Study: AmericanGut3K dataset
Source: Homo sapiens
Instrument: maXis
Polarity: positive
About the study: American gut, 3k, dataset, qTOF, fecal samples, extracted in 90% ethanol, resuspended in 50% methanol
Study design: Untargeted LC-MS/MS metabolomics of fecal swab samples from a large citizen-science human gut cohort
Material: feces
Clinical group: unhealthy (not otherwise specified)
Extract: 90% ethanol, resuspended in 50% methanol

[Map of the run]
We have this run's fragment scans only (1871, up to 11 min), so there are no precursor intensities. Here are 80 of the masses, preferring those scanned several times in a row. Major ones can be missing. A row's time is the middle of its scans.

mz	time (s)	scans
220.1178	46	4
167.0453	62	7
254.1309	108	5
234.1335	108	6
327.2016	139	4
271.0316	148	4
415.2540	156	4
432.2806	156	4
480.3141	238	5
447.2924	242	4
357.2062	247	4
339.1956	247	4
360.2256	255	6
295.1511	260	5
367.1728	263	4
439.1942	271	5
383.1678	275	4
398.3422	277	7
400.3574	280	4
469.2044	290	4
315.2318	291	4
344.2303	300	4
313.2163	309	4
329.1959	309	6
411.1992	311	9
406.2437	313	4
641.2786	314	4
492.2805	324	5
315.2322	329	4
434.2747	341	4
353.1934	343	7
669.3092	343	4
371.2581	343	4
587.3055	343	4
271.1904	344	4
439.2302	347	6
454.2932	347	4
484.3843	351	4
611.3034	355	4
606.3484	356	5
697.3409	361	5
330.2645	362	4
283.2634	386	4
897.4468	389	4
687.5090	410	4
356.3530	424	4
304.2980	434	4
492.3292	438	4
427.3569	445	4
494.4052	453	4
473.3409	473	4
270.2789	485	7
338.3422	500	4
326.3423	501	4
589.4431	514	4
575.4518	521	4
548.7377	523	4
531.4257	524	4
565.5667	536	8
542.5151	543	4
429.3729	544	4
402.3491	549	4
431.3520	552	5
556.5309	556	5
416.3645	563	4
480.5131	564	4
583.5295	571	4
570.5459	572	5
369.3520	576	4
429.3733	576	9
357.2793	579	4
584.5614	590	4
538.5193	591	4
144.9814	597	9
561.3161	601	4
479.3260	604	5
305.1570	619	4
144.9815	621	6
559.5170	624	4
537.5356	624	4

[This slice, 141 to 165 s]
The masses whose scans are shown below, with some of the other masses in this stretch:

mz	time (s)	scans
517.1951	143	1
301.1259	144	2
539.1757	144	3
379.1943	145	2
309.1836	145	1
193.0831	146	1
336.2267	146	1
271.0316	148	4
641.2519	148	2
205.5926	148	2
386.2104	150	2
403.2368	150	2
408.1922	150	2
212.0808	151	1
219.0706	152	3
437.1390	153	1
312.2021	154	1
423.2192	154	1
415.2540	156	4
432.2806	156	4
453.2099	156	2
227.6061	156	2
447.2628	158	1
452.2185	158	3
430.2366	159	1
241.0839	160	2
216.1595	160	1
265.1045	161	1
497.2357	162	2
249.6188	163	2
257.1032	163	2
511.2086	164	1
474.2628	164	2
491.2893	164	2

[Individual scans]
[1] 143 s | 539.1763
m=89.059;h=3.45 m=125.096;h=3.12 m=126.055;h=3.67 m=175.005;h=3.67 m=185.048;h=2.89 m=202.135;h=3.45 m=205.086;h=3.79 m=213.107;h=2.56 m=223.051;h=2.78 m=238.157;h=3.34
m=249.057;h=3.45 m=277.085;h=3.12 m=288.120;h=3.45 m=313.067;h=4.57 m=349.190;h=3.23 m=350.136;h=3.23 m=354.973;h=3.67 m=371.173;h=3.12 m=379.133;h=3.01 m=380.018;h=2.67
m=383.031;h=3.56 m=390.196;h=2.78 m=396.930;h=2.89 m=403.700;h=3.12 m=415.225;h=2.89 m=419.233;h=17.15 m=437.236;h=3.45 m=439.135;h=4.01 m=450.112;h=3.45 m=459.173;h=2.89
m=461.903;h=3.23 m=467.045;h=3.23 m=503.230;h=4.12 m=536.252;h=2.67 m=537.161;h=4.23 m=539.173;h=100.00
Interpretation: By mass alone: 125.096 C8H13O+, 89.059 C4H9O2+.

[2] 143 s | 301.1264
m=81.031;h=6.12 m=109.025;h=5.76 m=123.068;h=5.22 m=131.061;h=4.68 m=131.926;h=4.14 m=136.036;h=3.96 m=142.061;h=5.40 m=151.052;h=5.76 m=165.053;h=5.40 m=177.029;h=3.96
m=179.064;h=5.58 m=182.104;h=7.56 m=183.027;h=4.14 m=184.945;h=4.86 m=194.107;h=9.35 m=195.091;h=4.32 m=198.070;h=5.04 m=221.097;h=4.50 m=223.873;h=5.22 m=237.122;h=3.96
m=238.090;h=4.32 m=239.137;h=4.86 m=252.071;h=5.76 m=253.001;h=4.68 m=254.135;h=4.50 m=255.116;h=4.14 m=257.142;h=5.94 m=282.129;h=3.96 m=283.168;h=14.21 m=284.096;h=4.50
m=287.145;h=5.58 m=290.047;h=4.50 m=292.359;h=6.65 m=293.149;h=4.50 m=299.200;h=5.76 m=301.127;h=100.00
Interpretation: Best ion formula, uncertain: C12H22NaO7+. This ion alone may not settle the call.

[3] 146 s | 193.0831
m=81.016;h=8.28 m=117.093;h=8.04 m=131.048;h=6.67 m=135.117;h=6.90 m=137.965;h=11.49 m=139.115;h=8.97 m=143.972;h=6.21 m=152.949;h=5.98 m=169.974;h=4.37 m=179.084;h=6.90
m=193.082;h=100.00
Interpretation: Best ion formula, uncertain: C9H14NaO3+. This ion alone may not settle the call.

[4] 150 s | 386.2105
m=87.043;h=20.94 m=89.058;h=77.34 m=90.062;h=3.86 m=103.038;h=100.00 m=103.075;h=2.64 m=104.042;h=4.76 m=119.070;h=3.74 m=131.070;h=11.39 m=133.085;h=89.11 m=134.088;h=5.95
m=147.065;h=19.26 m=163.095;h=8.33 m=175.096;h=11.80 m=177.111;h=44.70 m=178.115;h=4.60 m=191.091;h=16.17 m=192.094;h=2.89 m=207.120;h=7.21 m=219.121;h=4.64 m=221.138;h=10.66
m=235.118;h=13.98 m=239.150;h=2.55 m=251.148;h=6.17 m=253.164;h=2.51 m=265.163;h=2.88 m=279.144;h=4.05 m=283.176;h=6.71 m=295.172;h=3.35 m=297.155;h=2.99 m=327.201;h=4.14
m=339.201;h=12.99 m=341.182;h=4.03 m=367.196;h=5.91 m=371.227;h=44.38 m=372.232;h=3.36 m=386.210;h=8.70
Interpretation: Probably not a sample metabolite as such: magnesium adduct ion, MgC13H34N2O9+. Confidence 0.74.

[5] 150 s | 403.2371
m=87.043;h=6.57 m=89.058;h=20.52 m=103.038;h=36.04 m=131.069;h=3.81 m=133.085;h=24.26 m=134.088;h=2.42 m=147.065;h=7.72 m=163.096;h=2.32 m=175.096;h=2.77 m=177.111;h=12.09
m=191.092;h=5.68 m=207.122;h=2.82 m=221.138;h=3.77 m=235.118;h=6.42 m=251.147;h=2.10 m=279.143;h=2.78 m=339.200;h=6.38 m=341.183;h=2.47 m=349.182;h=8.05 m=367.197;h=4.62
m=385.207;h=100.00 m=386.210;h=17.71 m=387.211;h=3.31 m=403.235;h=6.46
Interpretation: Probably not a sample metabolite as such: magnesium adduct ion, MgC14H36N4O6Na+. Confidence 0.73.

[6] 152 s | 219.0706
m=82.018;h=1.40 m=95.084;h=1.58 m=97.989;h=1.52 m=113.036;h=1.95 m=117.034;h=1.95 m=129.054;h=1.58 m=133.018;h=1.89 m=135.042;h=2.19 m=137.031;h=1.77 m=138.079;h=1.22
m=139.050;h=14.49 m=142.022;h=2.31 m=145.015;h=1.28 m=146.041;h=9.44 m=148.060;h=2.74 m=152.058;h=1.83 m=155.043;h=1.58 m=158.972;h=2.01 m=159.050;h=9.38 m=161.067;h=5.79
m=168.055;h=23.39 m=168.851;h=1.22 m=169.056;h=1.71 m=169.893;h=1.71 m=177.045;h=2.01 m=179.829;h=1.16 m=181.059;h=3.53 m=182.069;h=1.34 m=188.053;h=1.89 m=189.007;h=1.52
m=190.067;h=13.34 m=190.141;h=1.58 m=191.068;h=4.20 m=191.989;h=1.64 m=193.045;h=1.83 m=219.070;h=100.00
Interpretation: Mass differences fit C2H4O2 to 159.050.

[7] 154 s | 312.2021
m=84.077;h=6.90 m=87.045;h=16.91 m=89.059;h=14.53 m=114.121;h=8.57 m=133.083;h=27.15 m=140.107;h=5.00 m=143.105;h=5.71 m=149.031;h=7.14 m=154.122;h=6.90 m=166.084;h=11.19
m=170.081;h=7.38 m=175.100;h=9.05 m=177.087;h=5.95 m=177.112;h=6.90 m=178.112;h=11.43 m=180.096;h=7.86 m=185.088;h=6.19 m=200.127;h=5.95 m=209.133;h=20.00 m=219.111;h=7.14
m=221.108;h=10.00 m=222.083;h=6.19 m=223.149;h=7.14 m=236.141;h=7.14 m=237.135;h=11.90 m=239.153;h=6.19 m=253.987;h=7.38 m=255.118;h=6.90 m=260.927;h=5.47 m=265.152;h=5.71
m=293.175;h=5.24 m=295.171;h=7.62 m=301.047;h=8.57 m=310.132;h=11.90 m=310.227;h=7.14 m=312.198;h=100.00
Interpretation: By mass alone: 89.059 C4H9O2+, 87.045 C4H7O2+.

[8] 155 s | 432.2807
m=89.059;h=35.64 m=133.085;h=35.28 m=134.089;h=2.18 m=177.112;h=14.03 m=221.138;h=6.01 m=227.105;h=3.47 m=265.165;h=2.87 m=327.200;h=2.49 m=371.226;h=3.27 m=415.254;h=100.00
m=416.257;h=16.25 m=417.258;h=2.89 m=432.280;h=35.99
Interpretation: Likely Nonaethylene glycol, OCCOCCOCCOCCOCCOCCOCCOCCOCCO (C18H38O10, [M+NH4]+). Confidence 0.87. Class: Organooxygen compounds.
Candidates for C18H38O10 [M+NH4]+, with the chance of each: Nonaethylene glycol, OCCOCCOCCOCCOCCOCCOCCOCCOCCO (0.87); not listed (0.13)
Peak assignments: 89.059: C4H9O2+; 133.085: C6H13O3+; 177.112: C8H17O4+; 221.138: C10H21O5+; 415.254: C18H39O10+ loss of NH3; 432.280: C18H42NO10+ (precursor)

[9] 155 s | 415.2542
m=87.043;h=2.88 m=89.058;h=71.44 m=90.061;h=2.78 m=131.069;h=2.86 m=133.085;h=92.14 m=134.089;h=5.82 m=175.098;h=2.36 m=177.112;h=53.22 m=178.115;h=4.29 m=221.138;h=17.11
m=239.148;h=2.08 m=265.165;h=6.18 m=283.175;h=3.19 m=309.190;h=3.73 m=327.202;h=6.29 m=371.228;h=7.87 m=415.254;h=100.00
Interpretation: Elutes with scan 8, and together they fit one molecule, C18H38O10, as [M+NH4]+ there and [M+H]+ here. Nonaethylene glycol, C18H38O10, [M+H]+, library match (level 2). SMILES OCCOCCOCCOCCOCCOCCOCCOCCOCCO Isomers are not excluded.
Peak assignments: 131.069: C6H11O3+; 133.085: C6H13O3+; 177.112: C8H17O4+; 221.138: C10H21O5+; 239.148: C10H23O6+; 265.165: C12H25O6+; 283.175: C12H27O7+; 309.190: C14H29O7+; 327.202: C14H31O8+ loss of C4H8O2; 371.228: C16H35O9+ loss of C2H4O; 415.254: C18H39O10+ (precursor)

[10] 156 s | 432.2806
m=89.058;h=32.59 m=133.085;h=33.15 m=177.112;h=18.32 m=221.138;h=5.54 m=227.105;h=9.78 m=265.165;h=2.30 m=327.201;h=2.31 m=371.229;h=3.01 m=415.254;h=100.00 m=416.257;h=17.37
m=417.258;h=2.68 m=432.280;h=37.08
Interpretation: Likely Nonaethylene glycol, OCCOCCOCCOCCOCCOCCOCCOCCOCCO (C18H38O10, [M+NH4]+). Confidence 0.87.
Candidates for C18H38O10 [M+NH4]+, with the chance of each: Nonaethylene glycol, OCCOCCOCCOCCOCCOCCOCCOCCOCCO (0.87); not listed (0.13)
Peak assignments: 133.085: C6H13O3+; 177.112: C8H17O4+; 221.138: C10H21O5+; 227.105: C15H15O2+; 415.254: C18H39O10+ loss of NH3; 432.280: C18H42NO10+ (precursor)

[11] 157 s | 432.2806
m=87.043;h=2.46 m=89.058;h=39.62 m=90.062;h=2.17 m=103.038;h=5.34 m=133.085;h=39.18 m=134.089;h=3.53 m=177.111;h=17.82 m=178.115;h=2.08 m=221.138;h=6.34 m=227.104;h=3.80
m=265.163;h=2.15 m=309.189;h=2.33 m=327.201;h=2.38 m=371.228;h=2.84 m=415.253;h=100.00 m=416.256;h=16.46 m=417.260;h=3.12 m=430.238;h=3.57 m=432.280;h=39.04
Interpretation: Likely Nonaethylene glycol, OCCOCCOCCOCCOCCOCCOCCOCCOCCO (C18H38O10, [M+NH4]+). Confidence 0.87.
Candidates for C18H38O10 [M+NH4]+, with the chance of each: Nonaethylene glycol, OCCOCCOCCOCCOCCOCCOCCOCCOCCO (0.87); not listed (0.13)
Peak assignments: 103.038: C4H7O3+; 133.085: C6H13O3+; 177.111: C8H17O4+; 221.138: C10H21O5+; 415.253: C18H39O10+ loss of NH3; 432.280: C18H42NO10+ (precursor)

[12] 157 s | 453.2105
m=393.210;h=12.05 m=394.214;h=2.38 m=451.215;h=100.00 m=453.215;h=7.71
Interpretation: Comes out with scan 8, and the two masses fit one molecule, C18H38O10, as [M+NH4]+ there and [M+K]+ here. That would make the ion C18H38KO10+.

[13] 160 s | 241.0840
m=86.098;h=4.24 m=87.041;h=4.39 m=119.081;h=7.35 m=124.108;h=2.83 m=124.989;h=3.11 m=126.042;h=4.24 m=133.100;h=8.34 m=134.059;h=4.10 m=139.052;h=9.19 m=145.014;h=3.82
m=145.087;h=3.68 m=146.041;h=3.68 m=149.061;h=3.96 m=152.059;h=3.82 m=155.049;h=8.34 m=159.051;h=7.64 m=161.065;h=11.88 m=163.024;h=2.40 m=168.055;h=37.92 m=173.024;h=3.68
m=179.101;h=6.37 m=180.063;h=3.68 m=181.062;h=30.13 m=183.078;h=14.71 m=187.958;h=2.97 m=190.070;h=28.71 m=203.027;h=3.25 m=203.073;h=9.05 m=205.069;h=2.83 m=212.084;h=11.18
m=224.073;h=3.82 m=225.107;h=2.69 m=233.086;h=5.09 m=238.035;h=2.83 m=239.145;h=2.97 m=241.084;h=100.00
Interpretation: Mass differences fit C2H4O2 to 181.062. By mass alone: 168.055 C10H6N3+, 133.100 C10H13+, 119.081 C4H11N2O2+.

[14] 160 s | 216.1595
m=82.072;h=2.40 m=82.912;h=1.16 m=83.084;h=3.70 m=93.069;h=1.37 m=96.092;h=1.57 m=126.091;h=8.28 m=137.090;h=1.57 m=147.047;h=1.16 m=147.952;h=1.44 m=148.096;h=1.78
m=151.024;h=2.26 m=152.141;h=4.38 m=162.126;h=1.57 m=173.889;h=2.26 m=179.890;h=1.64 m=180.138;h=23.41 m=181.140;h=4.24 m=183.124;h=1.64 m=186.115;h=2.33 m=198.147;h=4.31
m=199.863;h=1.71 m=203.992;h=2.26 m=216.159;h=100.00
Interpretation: Likely formula C11H21NO3 ([M+H]+, ion C11H22NO3+). This scan alone may not settle the call. Confidence 0.76.
Peak assignments: 93.069: C7H9+; 126.091: C7H12NO+ loss of C4H10O2; 148.096: C6H14NO3+ loss of C5H8; 162.126: C11H16N+ loss of 3 H2O; 180.138: C11H18NO+ loss of 2 H2O; 216.159: C11H22NO3+ (precursor)

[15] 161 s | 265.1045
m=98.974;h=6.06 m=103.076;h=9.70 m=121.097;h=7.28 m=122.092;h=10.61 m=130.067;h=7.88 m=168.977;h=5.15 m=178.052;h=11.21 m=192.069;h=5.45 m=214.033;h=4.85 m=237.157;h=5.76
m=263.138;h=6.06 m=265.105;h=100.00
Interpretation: Composition C12H18NaO5+; not identified further. This ion alone may not settle the call.

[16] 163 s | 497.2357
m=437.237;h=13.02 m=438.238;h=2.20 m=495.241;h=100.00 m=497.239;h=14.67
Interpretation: Best ion formula, uncertain: C20H42KO11+. This ion alone may not settle the call. Some main peaks are unassigned, so the spectrum may be mixed.

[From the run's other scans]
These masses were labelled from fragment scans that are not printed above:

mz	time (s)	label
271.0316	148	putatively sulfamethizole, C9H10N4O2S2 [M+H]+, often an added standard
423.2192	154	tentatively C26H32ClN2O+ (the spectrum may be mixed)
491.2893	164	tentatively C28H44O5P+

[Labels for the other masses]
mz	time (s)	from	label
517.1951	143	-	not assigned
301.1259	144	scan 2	tentatively C12H22NaO7+
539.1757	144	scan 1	not assigned
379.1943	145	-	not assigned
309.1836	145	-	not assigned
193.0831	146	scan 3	tentatively C9H14NaO3+
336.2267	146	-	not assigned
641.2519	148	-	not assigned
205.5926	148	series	likely an ethoxylated polymer, one of a series with steps of C2H4O
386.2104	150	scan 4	probably a magnesium adduct ion
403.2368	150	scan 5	probably a magnesium adduct ion
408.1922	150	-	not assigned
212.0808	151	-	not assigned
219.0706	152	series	likely an ethoxylated polymer, one of a series with steps of C2H4O
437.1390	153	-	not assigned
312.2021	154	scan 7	not assigned
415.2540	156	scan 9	putatively Nonaethylene glycol, C18H38O10 [M+H]+, usually a lab contaminant
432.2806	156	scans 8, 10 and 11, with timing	probably [M+NH4]+ of the molecule that gives 415.2540 (putatively Nonaethylene glycol), usually a lab contaminant
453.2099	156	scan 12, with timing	probably [M+K]+ of the molecule that gives 415.2540 (putatively Nonaethylene glycol), usually a lab contaminant
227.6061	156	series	likely an ethoxylated polymer, one of a series with steps of C2H4O
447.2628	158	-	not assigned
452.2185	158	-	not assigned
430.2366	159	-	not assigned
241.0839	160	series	likely an ethoxylated polymer, one of a series with steps of C2H4O
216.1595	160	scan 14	probably C11H21NO3 [M+H]+
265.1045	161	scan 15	probably C12H18NaO5+
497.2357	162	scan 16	tentatively C20H42KO11+ (the spectrum may be mixed)
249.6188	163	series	likely an ethoxylated polymer, one of a series with steps of C2H4O
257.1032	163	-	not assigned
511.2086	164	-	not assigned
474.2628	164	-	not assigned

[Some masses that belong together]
- At 156 s, 3 masses probably come from one molecule, putatively Nonaethylene glycol (C18H38O10), usually a lab contaminant: 415.2540 [M+H]+, 432.2806 [M+NH4]+ and 453.2099 [M+K]+.